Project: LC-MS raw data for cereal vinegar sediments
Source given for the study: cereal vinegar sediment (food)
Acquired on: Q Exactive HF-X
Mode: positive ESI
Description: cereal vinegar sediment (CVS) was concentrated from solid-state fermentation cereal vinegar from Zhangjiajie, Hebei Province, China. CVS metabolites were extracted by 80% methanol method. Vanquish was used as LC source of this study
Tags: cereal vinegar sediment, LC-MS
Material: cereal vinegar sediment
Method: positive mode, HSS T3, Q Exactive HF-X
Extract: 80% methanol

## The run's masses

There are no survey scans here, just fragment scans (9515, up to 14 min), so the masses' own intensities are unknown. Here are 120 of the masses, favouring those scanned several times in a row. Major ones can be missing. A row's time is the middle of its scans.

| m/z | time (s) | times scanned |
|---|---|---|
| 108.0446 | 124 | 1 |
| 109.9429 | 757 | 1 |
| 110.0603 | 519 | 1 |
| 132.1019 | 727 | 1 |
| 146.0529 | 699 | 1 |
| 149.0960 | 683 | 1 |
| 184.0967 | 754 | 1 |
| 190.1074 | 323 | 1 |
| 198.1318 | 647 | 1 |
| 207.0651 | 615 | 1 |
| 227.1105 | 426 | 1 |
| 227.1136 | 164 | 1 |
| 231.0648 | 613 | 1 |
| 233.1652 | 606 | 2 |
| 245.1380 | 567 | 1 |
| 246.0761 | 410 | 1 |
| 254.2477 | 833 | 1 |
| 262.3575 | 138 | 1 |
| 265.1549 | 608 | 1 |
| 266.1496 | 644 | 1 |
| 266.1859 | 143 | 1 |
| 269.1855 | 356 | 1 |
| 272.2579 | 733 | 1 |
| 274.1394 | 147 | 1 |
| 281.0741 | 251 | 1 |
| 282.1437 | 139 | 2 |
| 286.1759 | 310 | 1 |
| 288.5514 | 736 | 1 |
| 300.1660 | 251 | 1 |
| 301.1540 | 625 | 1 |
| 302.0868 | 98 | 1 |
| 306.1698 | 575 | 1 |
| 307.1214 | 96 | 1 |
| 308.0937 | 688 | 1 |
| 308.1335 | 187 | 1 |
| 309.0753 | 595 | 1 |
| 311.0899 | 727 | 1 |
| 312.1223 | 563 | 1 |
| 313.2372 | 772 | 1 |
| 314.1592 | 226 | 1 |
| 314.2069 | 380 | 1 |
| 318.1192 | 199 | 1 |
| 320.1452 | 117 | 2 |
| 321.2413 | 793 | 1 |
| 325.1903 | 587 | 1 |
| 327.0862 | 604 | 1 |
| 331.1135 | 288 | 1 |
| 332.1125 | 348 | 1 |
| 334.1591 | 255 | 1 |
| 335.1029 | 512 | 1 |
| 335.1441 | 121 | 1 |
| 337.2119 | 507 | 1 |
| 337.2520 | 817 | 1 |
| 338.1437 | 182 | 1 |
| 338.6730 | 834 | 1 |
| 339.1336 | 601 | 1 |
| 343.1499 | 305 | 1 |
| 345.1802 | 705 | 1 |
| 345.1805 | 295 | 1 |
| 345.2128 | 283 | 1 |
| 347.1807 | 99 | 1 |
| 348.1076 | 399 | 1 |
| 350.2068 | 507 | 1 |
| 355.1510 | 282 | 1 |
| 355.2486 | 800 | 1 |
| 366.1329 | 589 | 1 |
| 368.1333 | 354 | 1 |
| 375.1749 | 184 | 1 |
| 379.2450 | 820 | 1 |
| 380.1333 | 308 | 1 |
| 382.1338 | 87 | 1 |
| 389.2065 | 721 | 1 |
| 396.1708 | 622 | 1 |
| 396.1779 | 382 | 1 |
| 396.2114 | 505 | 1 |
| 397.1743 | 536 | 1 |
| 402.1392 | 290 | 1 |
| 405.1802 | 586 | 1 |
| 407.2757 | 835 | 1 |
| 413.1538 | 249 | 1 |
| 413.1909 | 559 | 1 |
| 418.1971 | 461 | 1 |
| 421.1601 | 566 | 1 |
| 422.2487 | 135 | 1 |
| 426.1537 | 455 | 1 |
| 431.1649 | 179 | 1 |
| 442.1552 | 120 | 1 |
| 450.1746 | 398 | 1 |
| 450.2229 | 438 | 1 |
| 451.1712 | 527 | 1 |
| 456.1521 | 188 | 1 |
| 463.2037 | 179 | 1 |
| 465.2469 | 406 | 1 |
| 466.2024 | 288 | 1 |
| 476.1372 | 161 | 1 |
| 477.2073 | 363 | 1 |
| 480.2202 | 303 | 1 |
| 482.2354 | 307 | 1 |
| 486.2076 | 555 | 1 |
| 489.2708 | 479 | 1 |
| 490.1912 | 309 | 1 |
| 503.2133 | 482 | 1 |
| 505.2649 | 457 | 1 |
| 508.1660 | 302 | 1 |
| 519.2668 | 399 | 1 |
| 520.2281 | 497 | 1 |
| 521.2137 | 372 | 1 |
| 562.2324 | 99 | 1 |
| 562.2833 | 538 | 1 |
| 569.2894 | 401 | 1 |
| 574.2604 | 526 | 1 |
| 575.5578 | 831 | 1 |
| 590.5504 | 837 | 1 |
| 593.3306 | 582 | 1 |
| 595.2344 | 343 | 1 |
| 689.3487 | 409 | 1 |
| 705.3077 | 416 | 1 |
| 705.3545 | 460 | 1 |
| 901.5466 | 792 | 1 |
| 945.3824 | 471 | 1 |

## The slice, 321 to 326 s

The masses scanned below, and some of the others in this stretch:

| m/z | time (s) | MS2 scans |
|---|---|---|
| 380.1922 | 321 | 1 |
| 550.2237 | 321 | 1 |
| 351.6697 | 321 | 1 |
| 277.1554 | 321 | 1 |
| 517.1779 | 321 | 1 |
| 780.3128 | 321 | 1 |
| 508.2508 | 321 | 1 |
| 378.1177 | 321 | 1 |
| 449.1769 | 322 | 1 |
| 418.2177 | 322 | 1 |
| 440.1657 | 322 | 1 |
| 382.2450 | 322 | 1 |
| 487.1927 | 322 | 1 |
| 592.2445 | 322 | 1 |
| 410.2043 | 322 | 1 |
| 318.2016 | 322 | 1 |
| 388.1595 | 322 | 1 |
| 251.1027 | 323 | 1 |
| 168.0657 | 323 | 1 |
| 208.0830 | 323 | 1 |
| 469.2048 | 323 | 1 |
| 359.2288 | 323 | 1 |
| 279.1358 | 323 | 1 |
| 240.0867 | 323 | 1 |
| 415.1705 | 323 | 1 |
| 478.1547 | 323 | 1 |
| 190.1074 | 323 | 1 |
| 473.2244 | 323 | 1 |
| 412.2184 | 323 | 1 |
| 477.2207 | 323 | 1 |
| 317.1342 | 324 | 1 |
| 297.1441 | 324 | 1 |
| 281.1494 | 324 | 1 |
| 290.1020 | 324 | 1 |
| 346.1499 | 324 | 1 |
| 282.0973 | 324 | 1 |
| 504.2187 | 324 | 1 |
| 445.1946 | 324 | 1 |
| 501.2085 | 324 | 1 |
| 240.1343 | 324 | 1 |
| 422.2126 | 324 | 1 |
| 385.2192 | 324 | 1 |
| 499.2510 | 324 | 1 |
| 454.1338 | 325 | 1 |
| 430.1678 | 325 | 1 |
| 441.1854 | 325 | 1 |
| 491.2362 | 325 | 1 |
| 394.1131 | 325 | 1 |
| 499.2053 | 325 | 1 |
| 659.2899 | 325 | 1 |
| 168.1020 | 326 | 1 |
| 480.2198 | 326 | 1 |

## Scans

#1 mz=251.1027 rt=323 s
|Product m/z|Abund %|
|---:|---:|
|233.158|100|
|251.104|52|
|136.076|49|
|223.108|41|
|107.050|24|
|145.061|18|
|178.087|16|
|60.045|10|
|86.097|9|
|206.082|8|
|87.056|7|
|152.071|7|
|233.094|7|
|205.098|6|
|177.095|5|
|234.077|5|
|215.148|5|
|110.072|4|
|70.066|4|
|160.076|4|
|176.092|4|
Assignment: Tentative composition C12H15N2O4+. (p = 0.86). Likely class: Carboxylic acids and derivatives.
Peak formulas, by exact mass: 251.104 C12H15N2O4+ (precursor); 234.077 C12H12NO4+; 233.094 C12H13N2O3+; 223.108 C11H15N2O3+; 206.082 C11H12NO3+; 205.098 C11H13N2O2+; 178.087 C10H12NO2+; 152.071 C8H10NO2+; 145.061 C5H9N2O3+; 136.076 C8H10NO+; 107.050 C7H7O+; 87.056 C3H7N2O+; 70.066 C4H8N+; 60.045 C2H6NO+

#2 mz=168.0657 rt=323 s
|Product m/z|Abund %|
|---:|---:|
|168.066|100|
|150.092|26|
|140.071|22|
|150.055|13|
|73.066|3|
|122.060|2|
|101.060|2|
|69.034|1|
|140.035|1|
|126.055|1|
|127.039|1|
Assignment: The ion is C8H10NO3+. (p = 1.00).
Peak formulas, by exact mass: 168.066 C8H10NO3+ (precursor); 150.055 C8H8NO2+; 140.071 C7H10NO2+; 140.035 C6H6NO3+; 126.055 C6H8NO2+; 122.060 C7H8NO+; 101.060 C5H9O2+; 69.034 C4H5O+

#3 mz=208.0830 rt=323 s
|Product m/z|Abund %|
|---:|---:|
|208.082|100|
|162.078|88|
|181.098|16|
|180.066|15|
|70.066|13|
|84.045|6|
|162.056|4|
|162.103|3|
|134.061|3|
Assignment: Neutral losses: CH2O2 to 162.078. Formula candidates: C8H10N5O2+ 0.89. Top candidate: [M+H]+ of C8H9N5O2. Under C8H10N5O2+: fragment formulas: 162.078 C7H8N5+, 84.045 C4H6NO+, 70.066 C4H8N+.

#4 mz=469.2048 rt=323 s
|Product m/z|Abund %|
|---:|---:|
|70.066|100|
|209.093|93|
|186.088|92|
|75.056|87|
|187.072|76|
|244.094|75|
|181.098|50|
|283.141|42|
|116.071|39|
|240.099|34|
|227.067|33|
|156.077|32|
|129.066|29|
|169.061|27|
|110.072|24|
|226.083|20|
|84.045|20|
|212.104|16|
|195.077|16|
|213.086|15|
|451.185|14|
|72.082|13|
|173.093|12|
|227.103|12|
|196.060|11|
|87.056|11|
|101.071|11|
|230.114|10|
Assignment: By mass alone: 173.093 C7H13N2O3+, 169.061 C7H9N2O3+, 156.077 C6H10N3O2+, 129.066 C5H9N2O2+, 116.071 C5H10NO2+, 110.072 C5H8N3+, 101.071 C4H9N2O+, 87.056 C3H7N2O+, 84.045 C4H6NO+, 75.056 C2H7N2O+, 72.082 C4H10N+, 70.066 C4H8N+. Possible markers: 110.072 (histidine immonium), 84.045 (glutamate or glutamine fragment), 70.066 (proline immonium).

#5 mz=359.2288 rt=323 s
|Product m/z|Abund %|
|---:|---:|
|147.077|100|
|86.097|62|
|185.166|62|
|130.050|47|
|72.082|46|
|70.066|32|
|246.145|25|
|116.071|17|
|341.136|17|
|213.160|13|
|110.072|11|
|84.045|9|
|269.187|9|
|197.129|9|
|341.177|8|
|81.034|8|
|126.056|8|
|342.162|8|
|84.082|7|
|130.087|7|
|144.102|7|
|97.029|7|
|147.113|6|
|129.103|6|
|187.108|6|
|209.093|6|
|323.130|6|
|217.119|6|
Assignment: [M+H]+ of C16H30N4O5; a weak lead is Leu-Val-Gln, CC(C)CC(N)C(=O)NC(C(=O)NC(CCC(N)=O)C(=O)O)C(C)C or something close to it. (p = 0.51).
Peak formulas, by exact mass: 269.187 C14H25N2O3+; 246.145 C10H20N3O4+; 217.119 C9H17N2O4+; 213.160 C11H21N2O2+; 197.129 C10H17N2O2+; 187.108 C8H15N2O3+; 185.166 C10H21N2O+; 147.113 C6H15N2O2+; 147.077 C5H11N2O3+; 144.102 C7H14NO2+; 130.087 C6H12NO2+; 130.050 C5H8NO3+; 129.103 C6H13N2O+; 126.056 C6H8NO2+; 116.071 C5H10NO2+; 110.072 C5H8N3+; 97.029 C5H5O2+; 86.097 C5H12N+; 84.082 C5H10N+; 84.045 C4H6NO+; 81.034 C5H5O+; 72.082 C4H10N+; 70.066 C4H8N+

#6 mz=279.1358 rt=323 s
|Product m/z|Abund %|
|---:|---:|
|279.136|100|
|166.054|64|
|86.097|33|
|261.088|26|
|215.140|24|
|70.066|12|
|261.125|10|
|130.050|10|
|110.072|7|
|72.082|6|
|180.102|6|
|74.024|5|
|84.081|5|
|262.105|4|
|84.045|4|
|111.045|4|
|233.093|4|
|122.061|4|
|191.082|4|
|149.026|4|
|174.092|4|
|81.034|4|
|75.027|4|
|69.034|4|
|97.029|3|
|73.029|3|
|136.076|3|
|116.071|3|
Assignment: By mass alone: 130.050 C5H8NO3+, 122.061 C7H8NO+, 111.045 C6H7O2+, 110.072 C5H8N3+, 86.097 C5H12N+, 84.081 C5H10N+, 84.045 C4H6NO+, 81.034 C5H5O+, 74.024 C2H4NO2+, 72.082 C4H10N+, 70.066 C4H8N+, 69.034 C4H5O+. Possible markers: 86.097 (leucine or isoleucine immonium), 70.066 (proline immonium).

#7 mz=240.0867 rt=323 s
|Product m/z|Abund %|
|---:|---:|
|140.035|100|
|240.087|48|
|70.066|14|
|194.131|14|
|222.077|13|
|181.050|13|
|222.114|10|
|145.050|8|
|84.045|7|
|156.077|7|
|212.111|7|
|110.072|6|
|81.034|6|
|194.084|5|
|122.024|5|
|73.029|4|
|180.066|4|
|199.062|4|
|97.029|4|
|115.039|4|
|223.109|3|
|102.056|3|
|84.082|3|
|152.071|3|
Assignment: The ion is C11H14NO5+. (p = 0.99).
Peak formulas, by exact mass: 240.087 C11H14NO5+ (precursor); 222.077 C11H12NO4+; 199.062 C9H11O5+; 181.050 C9H9O4+; 180.066 C9H10NO3+; 145.050 C6H9O4+; 140.035 C6H6NO3+; 122.024 C6H4NO2+; 84.045 C4H6NO+; 81.034 C5H5O+; 73.029 C3H5O2+; 70.066 C4H8N+

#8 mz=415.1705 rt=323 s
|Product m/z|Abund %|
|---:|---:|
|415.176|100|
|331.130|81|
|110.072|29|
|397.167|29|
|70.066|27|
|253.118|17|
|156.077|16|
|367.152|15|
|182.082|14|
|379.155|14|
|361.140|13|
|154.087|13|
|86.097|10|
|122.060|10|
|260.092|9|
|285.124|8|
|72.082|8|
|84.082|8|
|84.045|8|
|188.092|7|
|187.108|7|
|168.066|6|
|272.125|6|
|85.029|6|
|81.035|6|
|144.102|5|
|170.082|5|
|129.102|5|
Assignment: Neutral losses: 3 H2O to 361.140, C6H10O5 to 253.118. By mass alone: 170.082 C8H12NO3+, 168.066 C8H10NO3+, 156.077 C6H10N3O2+, 154.087 C8H12NO2+, 144.102 C7H14NO2+, 122.060 C7H8NO+, 110.072 C5H8N3+, 86.097 C5H12N+, 85.029 C4H5O2+, 84.082 C5H10N+, 84.045 C4H6NO+, 72.082 C4H10N+, 70.066 C4H8N+. Possible markers: 110.072 (histidine immonium), 70.066 (proline immonium).

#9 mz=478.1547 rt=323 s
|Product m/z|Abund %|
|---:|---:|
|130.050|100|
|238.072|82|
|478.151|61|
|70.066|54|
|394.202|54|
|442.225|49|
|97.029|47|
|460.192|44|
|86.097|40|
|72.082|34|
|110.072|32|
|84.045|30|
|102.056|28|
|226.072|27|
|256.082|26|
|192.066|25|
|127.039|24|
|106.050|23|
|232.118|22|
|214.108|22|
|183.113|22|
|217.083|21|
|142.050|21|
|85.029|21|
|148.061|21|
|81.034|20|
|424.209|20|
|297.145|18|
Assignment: By mass alone: 142.050 C6H8NO3+, 130.050 C5H8NO3+, 127.039 C6H7O3+, 110.072 C5H8N3+, 106.050 C3H8NO3+, 102.056 C4H8NO2+, 97.029 C5H5O2+, 86.097 C5H12N+, 85.029 C4H5O2+, 84.045 C4H6NO+, 81.034 C5H5O+, 72.082 C4H10N+, 70.066 C4H8N+. Possible markers: 110.072 (histidine immonium), 86.097 (leucine or isoleucine immonium), 84.045 (glutamate or glutamine fragment).

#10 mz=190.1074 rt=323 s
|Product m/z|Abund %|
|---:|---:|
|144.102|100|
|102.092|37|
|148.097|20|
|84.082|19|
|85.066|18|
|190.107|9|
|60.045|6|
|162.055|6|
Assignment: The ion is C8H16NO4+. (p = 1.00).
Peak formulas, by exact mass: 190.107 C8H16NO4+ (precursor); 148.097 C6H14NO3+; 144.102 C7H14NO2+; 102.092 C5H12NO+; 85.066 C5H9O+; 84.082 C5H10N+; 60.045 C2H6NO+

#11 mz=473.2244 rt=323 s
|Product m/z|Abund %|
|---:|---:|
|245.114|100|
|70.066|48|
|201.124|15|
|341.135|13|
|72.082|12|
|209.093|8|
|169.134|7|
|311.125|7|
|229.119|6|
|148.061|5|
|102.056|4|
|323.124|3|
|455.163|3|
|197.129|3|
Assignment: Tentative composition C20H33N4O9+. This spectrum alone may not be enough to confirm it. (p = 0.54).
Peak formulas, by exact mass: 341.135 C15H21N2O7+; 311.125 C14H19N2O6+; 245.114 C10H17N2O5+; 229.119 C10H17N2O4+; 209.093 C10H13N2O3+; 201.124 C9H17N2O3+; 169.134 C9H17N2O+; 148.061 C5H10NO4+; 72.082 C4H10N+; 70.066 C4H8N+

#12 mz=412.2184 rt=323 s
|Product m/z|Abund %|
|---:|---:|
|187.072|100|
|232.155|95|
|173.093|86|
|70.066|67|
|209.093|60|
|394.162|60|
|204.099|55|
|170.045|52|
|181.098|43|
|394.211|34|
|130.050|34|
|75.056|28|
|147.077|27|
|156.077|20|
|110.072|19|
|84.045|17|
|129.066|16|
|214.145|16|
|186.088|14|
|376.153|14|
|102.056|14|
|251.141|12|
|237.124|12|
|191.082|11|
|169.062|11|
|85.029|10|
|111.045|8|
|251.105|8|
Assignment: Tentative composition C17H34NO10+. This scan alone may not settle the call.

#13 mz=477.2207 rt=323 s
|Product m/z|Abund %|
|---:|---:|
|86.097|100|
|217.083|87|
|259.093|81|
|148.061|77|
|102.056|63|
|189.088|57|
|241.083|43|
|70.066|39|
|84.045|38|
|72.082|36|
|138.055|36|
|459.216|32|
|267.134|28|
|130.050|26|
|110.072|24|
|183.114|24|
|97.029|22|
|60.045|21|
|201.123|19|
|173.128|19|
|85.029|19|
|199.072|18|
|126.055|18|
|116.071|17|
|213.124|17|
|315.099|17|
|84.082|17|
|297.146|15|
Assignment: By mass alone: 148.061 C5H10NO4+, 130.050 C5H8NO3+, 126.055 C6H8NO2+, 116.071 C5H10NO2+, 110.072 C5H8N3+, 102.056 C4H8NO2+, 97.029 C5H5O2+, 86.097 C5H12N+, 85.029 C4H5O2+, 84.082 C5H10N+, 84.045 C4H6NO+, 72.082 C4H10N+, 70.066 C4H8N+. Possible markers: 110.072 (histidine immonium), 86.097 (leucine or isoleucine immonium), 84.082 (lysine or pipecolate immonium).

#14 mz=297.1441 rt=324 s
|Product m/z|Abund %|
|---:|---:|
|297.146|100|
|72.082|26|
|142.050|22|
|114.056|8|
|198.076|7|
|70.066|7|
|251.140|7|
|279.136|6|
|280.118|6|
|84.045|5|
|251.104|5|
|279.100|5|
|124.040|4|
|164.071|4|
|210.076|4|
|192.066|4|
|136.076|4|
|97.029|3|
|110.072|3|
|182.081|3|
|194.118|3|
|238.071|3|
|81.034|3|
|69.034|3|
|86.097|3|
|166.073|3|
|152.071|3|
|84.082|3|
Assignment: The ion is C14H21N2O5+. (p = 1.00). Likely class: Carboxylic acids and derivatives.
Peak formulas, by exact mass: 297.146 C14H21N2O5+ (precursor); 279.136 C14H19N2O4+; 251.140 C13H19N2O3+; 251.104 C12H15N2O4+; 238.071 C11H12NO5+; 210.076 C10H12NO4+; 198.076 C9H12NO4+; 194.118 C11H16NO2+; 192.066 C10H10NO3+; 182.081 C9H12NO3+; 166.073 C5H12NO5+; 164.071 C9H10NO2+; 152.071 C8H10NO2+; 142.050 C6H8NO3+; 136.076 C8H10NO+; 124.040 C6H6NO2+; 114.056 C5H8NO2+; 97.029 C5H5O2+; 86.097 C5H12N+; 84.082 C5H10N+; 84.045 C4H6NO+; 81.034 C5H5O+; 72.082 C4H10N+; 70.066 C4H8N+; 69.034 C4H5O+

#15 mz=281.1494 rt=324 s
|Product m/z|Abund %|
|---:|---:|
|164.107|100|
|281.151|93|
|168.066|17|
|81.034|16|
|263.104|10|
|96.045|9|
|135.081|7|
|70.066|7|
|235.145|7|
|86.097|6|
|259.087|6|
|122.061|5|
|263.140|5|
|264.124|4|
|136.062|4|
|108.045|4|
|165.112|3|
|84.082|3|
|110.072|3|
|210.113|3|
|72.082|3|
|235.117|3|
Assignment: The ion is C14H21N2O4+. (p = 0.98). Likely class: Carboxylic acids and derivatives.
Peak formulas, by exact mass: 281.151 C14H21N2O4+ (precursor); 264.124 C14H18NO4+; 263.140 C14H19N2O3+; 235.145 C13H19N2O2+; 168.066 C8H10NO3+; 164.107 C10H14NO+; 135.081 C9H11O+; 122.061 C7H8NO+; 108.045 C6H6NO+; 96.045 C5H6NO+; 86.097 C5H12N+; 81.034 C5H5O+; 70.066 C4H8N+

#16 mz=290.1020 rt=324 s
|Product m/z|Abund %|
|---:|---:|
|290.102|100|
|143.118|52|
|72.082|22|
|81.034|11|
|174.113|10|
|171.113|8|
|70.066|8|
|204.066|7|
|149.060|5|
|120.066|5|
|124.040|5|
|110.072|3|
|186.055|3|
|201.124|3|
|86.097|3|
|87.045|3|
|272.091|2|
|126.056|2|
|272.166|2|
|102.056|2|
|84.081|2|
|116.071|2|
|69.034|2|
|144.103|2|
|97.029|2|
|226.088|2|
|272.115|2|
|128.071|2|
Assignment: By mass alone: 171.113 C8H15N2O2+, 143.118 C7H15N2O+, 124.040 C6H6NO2+, 120.066 C4H10NO3+, 110.072 C5H8N3+, 87.045 C4H7O2+, 86.097 C5H12N+, 81.034 C5H5O+, 72.082 C4H10N+, 70.066 C4H8N+. Possible markers: 70.066 (proline immonium).

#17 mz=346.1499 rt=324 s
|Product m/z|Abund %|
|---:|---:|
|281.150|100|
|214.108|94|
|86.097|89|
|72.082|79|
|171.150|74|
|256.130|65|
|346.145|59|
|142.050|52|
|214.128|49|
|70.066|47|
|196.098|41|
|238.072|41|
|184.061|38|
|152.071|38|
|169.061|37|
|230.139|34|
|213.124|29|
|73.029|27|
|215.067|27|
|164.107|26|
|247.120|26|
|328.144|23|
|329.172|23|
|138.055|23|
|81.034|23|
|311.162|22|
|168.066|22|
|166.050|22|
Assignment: Neutral losses: C5H8O4 to 214.108. By mass alone: 171.150 C9H19N2O+, 169.061 C7H9N2O3+, 168.066 C8H10NO3+, 142.050 C6H8NO3+, 138.055 C7H8NO2+, 86.097 C5H12N+, 81.034 C5H5O+, 73.029 C3H5O2+, 72.082 C4H10N+, 70.066 C4H8N+. Possible markers: 86.097 (leucine or isoleucine immonium), 70.066 (proline immonium).

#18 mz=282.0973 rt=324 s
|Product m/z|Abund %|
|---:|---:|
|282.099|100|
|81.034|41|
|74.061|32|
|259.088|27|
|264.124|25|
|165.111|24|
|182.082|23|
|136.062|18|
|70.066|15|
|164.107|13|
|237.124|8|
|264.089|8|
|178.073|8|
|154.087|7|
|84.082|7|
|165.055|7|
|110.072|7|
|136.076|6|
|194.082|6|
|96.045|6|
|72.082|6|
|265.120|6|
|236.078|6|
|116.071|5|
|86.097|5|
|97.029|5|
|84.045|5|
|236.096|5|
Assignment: Tentative composition C13H16NO6+. (p = 0.64).
Peak formulas, by exact mass: 282.099 C13H16NO6+ (precursor); 264.089 C13H14NO5+; 194.082 C10H12NO3+; 182.082 C9H12NO3+; 178.073 C6H12NO5+; 165.055 C9H9O3+; 164.107 C10H14NO+; 154.087 C8H12NO2+; 136.076 C8H10NO+; 116.071 C5H10NO2+; 97.029 C5H5O2+; 96.045 C5H6NO+; 86.097 C5H12N+; 84.082 C5H10N+; 84.045 C4H6NO+; 81.034 C5H5O+; 74.061 C3H8NO+; 72.082 C4H10N+; 70.066 C4H8N+

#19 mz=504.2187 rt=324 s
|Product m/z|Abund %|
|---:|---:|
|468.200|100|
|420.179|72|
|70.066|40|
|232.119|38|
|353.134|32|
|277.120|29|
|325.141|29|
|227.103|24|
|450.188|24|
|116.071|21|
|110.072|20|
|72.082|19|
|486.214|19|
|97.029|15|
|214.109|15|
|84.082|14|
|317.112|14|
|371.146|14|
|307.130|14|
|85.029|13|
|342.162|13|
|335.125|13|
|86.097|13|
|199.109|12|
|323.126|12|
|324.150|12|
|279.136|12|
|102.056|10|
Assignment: Neutral losses: 2 H2O to 468.200. By mass alone: 116.071 C5H10NO2+, 110.072 C5H8N3+, 102.056 C4H8NO2+, 97.029 C5H5O2+, 86.097 C5H12N+, 85.029 C4H5O2+, 84.082 C5H10N+, 72.082 C4H10N+, 70.066 C4H8N+. Possible markers: 110.072 (histidine immonium), 70.066 (proline immonium). Formula candidates: C21H34N3O11+ 0.18.

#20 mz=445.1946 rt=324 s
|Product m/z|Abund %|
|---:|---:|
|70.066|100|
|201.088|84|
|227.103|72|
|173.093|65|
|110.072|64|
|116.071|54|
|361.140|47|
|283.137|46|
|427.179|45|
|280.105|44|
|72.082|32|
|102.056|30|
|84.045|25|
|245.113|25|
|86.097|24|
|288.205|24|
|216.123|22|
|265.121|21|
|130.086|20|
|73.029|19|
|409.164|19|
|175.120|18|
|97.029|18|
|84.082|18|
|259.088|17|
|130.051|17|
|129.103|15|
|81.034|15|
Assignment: By mass alone: 173.093 C7H13N2O3+, 130.051 C5H8NO3+, 129.103 C6H13N2O+, 116.071 C5H10NO2+, 110.072 C5H8N3+, 102.056 C4H8NO2+, 97.029 C5H5O2+, 86.097 C5H12N+, 84.082 C5H10N+, 84.045 C4H6NO+, 81.034 C5H5O+, 73.029 C3H5O2+, 72.082 C4H10N+, 70.066 C4H8N+. Possible markers: 110.072 (histidine immonium), 86.097 (leucine or isoleucine immonium), 84.082 (lysine or pipecolate immonium).

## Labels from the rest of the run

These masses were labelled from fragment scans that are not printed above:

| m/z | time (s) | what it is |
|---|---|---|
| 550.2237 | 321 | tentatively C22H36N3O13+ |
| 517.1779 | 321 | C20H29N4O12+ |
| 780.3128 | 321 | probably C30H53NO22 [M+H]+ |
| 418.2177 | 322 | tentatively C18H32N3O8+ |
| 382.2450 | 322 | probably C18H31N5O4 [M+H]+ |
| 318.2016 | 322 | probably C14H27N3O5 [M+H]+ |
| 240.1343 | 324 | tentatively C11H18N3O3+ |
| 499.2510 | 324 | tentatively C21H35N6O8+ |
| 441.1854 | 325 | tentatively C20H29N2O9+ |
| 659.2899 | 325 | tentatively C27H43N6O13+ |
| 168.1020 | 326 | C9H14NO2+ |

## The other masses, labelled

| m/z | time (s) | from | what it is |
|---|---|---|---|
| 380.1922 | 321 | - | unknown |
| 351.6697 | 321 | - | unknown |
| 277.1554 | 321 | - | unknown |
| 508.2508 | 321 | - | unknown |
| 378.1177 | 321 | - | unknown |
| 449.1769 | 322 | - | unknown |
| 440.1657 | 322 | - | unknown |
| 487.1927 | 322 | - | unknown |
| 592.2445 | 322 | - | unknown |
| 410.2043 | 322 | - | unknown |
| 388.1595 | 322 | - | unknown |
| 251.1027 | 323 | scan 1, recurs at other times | tentatively C12H15N2O4+ (perhaps background, or a peak's tail) |
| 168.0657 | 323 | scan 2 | C8H10NO3+ |
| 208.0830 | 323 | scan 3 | unknown |
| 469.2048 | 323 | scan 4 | unknown |
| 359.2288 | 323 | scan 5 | tentatively Leu-Val-Gln or an isomer, C16H30N4O5 [M+H]+ |
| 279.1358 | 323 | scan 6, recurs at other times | unknown (perhaps background, or a peak's tail) |
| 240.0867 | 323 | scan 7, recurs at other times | C11H14NO5+ (perhaps background, or a peak's tail) |
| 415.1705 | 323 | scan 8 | unknown |
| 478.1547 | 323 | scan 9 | unknown |
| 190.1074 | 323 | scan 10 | C8H16NO4+ |
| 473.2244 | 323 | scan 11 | tentatively C20H33N4O9+ |
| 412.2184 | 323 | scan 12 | tentatively C17H34NO10+ |
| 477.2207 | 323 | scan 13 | unknown |
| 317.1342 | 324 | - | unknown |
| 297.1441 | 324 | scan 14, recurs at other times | C14H21N2O5+ (perhaps background, or a peak's tail) |
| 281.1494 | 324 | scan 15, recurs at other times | C14H21N2O4+ (perhaps background, or a peak's tail) |
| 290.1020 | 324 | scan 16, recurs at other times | unknown (perhaps background, or a peak's tail) |
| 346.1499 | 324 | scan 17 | unknown |
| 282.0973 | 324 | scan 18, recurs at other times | tentatively C13H16NO6+ (perhaps background, or a peak's tail) |
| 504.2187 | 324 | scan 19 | unknown |
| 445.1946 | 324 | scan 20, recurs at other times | unknown (perhaps background, or a peak's tail) |
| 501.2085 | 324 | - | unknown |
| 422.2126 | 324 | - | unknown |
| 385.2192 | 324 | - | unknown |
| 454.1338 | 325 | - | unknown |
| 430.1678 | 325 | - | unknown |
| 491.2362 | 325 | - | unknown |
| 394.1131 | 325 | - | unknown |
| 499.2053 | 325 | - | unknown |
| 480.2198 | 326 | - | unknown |